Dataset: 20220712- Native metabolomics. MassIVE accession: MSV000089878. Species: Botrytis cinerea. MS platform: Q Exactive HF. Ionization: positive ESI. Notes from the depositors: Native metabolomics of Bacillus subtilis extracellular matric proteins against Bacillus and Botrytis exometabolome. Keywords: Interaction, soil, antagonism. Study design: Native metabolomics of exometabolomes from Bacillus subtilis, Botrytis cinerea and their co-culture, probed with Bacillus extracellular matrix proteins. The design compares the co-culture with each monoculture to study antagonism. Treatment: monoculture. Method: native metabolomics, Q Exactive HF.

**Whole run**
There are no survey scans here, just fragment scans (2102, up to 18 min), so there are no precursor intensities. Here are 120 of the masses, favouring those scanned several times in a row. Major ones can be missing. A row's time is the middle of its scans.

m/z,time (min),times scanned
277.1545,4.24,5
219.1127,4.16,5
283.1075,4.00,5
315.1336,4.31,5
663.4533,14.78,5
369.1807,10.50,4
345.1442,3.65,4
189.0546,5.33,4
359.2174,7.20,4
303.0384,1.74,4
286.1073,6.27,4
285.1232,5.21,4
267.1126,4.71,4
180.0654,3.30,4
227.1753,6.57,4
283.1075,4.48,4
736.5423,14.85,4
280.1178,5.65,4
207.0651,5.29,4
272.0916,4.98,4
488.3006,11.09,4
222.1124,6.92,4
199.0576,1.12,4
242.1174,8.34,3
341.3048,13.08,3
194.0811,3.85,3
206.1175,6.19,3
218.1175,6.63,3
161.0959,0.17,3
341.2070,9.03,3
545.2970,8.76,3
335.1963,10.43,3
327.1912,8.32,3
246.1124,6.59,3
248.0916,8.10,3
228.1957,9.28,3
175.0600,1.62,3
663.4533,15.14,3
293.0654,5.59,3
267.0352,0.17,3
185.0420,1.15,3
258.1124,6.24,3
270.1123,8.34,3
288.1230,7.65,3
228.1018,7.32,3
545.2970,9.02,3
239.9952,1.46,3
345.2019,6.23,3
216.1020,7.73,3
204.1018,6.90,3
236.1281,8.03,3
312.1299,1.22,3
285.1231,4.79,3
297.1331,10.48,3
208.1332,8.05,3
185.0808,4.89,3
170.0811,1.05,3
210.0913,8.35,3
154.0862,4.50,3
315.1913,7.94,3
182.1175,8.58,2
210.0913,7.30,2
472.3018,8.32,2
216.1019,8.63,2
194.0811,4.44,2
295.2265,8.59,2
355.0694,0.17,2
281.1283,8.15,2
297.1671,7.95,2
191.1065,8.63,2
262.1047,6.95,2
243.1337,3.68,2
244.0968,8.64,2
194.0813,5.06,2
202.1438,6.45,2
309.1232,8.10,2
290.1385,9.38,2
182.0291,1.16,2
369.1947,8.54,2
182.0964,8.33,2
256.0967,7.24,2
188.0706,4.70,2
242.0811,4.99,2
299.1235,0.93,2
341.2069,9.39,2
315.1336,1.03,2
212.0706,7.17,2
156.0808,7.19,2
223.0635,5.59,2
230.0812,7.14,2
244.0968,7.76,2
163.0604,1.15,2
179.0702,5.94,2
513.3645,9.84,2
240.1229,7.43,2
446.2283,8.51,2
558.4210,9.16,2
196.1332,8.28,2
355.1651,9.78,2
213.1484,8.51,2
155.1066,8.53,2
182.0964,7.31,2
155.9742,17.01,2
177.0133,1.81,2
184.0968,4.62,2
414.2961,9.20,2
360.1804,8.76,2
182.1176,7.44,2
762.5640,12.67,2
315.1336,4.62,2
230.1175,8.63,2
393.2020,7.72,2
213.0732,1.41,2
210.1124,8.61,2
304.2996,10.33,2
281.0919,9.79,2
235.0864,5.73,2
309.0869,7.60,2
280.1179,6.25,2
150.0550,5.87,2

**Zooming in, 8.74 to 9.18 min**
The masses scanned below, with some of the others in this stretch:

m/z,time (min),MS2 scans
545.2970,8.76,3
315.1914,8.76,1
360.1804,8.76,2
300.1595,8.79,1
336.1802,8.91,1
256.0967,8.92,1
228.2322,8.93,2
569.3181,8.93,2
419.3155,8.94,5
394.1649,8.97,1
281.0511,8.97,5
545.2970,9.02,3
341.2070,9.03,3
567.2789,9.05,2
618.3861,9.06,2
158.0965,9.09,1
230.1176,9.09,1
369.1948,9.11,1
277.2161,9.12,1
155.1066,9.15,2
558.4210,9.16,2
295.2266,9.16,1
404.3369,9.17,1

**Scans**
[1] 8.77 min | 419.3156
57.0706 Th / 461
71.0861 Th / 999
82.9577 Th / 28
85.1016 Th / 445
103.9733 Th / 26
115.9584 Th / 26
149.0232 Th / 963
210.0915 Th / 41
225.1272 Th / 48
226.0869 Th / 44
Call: Low-mass fragments fit 149.0232 C8H5O3+, 85.1016 C6H13+. Possible markers: 149.0232 (phthalate). No formula scored well. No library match.

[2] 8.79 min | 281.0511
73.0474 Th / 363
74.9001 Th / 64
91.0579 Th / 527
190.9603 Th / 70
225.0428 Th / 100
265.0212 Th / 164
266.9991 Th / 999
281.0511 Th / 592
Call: Reads as siloxane background ion. Estimated probability 0.95.

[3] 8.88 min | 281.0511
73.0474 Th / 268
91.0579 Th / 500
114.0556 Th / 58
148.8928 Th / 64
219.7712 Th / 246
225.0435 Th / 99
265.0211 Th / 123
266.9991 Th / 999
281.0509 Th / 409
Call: Reads as siloxane background ion. Estimated probability 0.95.

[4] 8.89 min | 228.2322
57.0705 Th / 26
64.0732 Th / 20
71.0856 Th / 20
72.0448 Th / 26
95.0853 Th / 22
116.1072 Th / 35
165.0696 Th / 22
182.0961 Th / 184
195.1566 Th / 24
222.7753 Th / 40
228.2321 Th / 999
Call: Best ion formula, uncertain: C14H30NO+.

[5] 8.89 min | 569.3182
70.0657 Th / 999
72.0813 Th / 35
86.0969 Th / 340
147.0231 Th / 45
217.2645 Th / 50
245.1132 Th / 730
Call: Ion formula C27H45N4O9+; adduct and structure open. Estimated probability 0.94.
Fragment ions: m/z 70.0657 C4H8N+; m/z 86.0969 C5H12N+; m/z 245.1132 C10H17N2O5+

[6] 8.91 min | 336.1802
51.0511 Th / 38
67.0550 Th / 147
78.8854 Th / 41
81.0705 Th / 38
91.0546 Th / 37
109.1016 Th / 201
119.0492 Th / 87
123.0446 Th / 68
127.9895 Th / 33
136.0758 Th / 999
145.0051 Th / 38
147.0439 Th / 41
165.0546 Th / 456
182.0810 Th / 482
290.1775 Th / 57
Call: C18H26NO5+; most likely C18H25NO5 as [M+H]+. No structure assigned. Estimated probability 0.99.
Structure candidates for C18H25NO5 [M+H]+, most likely first: 3-(4-hydroxyphenyl)-2-(3-oxononanoylamino)propanoic acid, CCCCCCC(=O)CC(=O)NC(Cc1ccc(O)cc1)C(=O)O (0.19); CC(=O)CCCCCCC(=O)NC(Cc1ccc(O)cc1)C(=O)O (in silico) (0.09); something else (0.72)
Fragment ions: m/z 67.0550 C5H7+; m/z 109.1016 C8H13+; m/z 119.0492 C8H7O+; m/z 123.0446 C7H7O2+; m/z 136.0758 C8H10NO+; m/z 147.0439 C9H7O2+ (C9H19NO3 lost); m/z 165.0546 C9H9O3+ (C9H17NO2 lost); m/z 182.0810 C9H12NO3+ (C9H14O2 lost)

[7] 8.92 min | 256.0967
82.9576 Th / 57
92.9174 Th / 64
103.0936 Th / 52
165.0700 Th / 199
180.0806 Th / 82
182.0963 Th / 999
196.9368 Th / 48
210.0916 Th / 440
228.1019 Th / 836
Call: C15H14NO3+; most likely C15H13NO3 as [M+H]+. No structure assigned. Estimated probability 0.80.
Structure candidates for C15H13NO3 [M+H]+, most likely first: O=Cc1ccc2n1C(Cc1ccccc1)C(=O)OC2 (0.16); something else (0.84)
Fragment ions: m/z 165.0700 C13H9+ (C2H5NO3 lost); m/z 180.0806 C13H10N+ (C2H4O3 lost); m/z 182.0963 C13H12N+ (C2H2O3 lost); m/z 210.0916 C14H12NO+ (CH2O2 lost); m/z 228.1019 C14H14NO2+ (CO lost)

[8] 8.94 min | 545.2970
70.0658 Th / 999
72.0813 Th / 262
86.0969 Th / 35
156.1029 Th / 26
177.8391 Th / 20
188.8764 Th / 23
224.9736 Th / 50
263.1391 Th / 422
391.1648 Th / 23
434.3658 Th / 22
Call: Best ion formula, uncertain: C28H41N4O7+. Estimated probability 0.86.
Fragment ions: m/z 70.0658 C4H8N+; m/z 72.0813 C4H10N+; m/z 263.1391 C14H19N2O3+

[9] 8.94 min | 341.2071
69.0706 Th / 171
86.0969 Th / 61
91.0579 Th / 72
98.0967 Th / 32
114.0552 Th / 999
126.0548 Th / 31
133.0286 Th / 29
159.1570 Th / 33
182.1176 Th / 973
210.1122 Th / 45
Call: C17H29N2O5+; most likely C17H28N2O5 as [M+H]+. No structure assigned. Estimated probability 0.89. Class: Carboxylic acids and derivatives.
Fragment ions: m/z 69.0706 C5H9+; m/z 86.0969 C5H12N+; m/z 114.0552 C5H8NO2+; m/z 182.1176 C10H16NO2+ (C7H13NO3 lost); m/z 210.1122 C11H16NO3+ (C6H13NO2 lost)

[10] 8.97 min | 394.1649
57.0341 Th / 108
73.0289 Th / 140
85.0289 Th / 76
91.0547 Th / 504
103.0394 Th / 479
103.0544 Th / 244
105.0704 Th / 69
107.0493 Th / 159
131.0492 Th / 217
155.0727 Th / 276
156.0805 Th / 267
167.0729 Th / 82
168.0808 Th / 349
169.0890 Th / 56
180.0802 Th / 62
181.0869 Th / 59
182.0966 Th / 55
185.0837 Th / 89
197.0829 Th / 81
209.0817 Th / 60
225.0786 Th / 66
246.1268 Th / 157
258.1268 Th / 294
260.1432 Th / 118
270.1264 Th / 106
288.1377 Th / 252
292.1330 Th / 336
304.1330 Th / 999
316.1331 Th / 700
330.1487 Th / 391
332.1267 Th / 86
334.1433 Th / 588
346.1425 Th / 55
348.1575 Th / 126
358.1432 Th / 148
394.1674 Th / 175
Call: C23H24NO5+; most likely C23H23NO5 as [M+H]+. No structure assigned. Estimated probability 0.75.
Fragment ions: m/z 57.0341 C3H5O+; m/z 73.0289 C3H5O2+; m/z 85.0289 C4H5O2+; m/z 91.0547 C7H7+; m/z 103.0394 C4H7O3+; m/z 103.0544 C8H7+; m/z 105.0704 C8H9+; m/z 107.0493 C7H7O+; m/z 131.0492 C9H7O+; m/z 155.0727 C11H9N+•; m/z 156.0805 C11H10N+; m/z 168.0808 C12H10N+; m/z 180.0802 C13H10N+; m/z 181.0869 C10H13O3+; m/z 182.0966 C13H12N+; m/z 209.0817 C11H13O4+ (C12H11NO lost); m/z 260.1432 C19H18N+ (C4H6O5 lost); m/z 288.1377 C20H18NO+ (C3H6O4 lost); m/z 292.1330 C19H18NO2+ (C4H6O3 lost); m/z 304.1330 C20H18NO2+ (C3H6O3 lost); m/z 316.1331 C21H18NO2+ (C2H6O3 lost); m/z 330.1487 C22H20NO2+ (CH2O2 + H2O lost); m/z 334.1433 C21H20NO3+ (C2H4O2 lost); m/z 358.1432 C23H20NO3+ (2 H2O lost); m/z 394.1674 C23H24NO5+ precursor

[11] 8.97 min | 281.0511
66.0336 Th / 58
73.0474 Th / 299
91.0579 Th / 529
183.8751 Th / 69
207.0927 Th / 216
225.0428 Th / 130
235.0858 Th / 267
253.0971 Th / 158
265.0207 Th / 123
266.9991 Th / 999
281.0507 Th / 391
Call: Reads as siloxane background ion. Estimated probability 0.95.

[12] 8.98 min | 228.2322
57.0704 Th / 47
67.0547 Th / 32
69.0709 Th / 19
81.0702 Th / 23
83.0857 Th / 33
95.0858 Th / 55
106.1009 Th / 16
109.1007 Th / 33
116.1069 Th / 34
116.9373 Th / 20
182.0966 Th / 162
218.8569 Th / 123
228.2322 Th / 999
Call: C14H30NO+; most likely C14H29NO as [M+H]+. No structure assigned.

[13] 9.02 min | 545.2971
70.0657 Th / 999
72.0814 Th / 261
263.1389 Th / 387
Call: Best ion formula, uncertain: C28H41N4O7+. Estimated probability 0.86.
Fragment ions: m/z 70.0657 C4H8N+; m/z 72.0814 C4H10N+; m/z 263.1389 C14H19N2O3+

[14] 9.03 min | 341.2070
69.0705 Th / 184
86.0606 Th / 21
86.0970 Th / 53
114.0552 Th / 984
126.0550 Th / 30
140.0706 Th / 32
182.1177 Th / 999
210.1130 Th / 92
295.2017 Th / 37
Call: C17H29N2O5+; most likely C17H28N2O5 as [M+H]+. No structure assigned. Estimated probability 0.90. Class: Carboxylic acids and derivatives.
Fragment ions: m/z 69.0705 C5H9+; m/z 86.0970 C5H12N+; m/z 114.0552 C5H8NO2+; m/z 182.1177 C10H16NO2+ (C7H13NO3 lost); m/z 210.1130 C11H16NO3+ (C6H13NO2 lost)

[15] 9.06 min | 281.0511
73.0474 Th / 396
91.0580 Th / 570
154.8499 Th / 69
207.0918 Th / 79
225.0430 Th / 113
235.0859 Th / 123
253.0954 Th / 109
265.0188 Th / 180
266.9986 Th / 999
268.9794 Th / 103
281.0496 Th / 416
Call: Reads as siloxane background ion. Estimated probability 0.95.

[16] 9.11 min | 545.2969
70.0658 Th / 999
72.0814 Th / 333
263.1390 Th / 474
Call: Best ion formula, uncertain: C28H41N4O7+. Estimated probability 0.86.
Fragment ions: m/z 70.0658 C4H8N+; m/z 72.0814 C4H10N+; m/z 263.1390 C14H19N2O3+

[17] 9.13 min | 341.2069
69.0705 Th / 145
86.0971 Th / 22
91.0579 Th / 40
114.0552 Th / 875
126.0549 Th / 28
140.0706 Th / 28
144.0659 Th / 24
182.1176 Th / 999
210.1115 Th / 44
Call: C17H29N2O5+; most likely C17H28N2O5 as [M+H]+. No structure assigned. Estimated probability 0.89.
Fragment ions: m/z 69.0705 C5H9+; m/z 114.0552 C5H8NO2+; m/z 182.1176 C10H16NO2+ (C7H13NO3 lost)

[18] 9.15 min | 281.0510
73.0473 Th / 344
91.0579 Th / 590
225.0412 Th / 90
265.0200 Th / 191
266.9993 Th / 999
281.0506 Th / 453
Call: Reads as siloxane background ion. Estimated probability 0.95.

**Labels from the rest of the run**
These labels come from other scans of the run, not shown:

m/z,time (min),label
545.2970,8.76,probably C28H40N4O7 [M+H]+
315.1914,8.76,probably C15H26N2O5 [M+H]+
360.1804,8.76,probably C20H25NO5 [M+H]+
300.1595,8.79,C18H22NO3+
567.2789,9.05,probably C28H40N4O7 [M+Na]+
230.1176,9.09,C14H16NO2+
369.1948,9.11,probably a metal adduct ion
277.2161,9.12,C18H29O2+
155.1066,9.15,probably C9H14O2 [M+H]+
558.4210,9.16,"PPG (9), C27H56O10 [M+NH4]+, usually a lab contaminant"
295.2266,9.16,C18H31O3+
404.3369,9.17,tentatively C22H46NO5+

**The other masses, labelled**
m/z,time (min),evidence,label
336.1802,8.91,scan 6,probably C18H25NO5 [M+H]+
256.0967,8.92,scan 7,probably C15H13NO3 [M+H]+
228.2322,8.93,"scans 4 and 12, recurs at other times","probably C14H29NO [M+H]+ (perhaps background, or a peak's tail)"
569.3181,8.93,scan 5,C27H45N4O9+
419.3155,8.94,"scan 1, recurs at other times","unknown (perhaps background, or a peak's tail)"
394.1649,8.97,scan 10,probably C23H23NO5 [M+H]+
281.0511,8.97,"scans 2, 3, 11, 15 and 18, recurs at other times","probably a siloxane background ion (perhaps background, or a peak's tail)"
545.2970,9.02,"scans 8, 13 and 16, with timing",probably [M+H]+ of the molecule that gives 567.2789 (C28H40N4O7)
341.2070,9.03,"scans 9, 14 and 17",probably C17H28N2O5 [M+H]+
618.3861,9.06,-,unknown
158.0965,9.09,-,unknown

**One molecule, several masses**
- At 9.05 min, 2 masses probably come from one molecule, C28H40N4O7: 567.2789 [M+Na]+ and 545.2970 [M+H]+.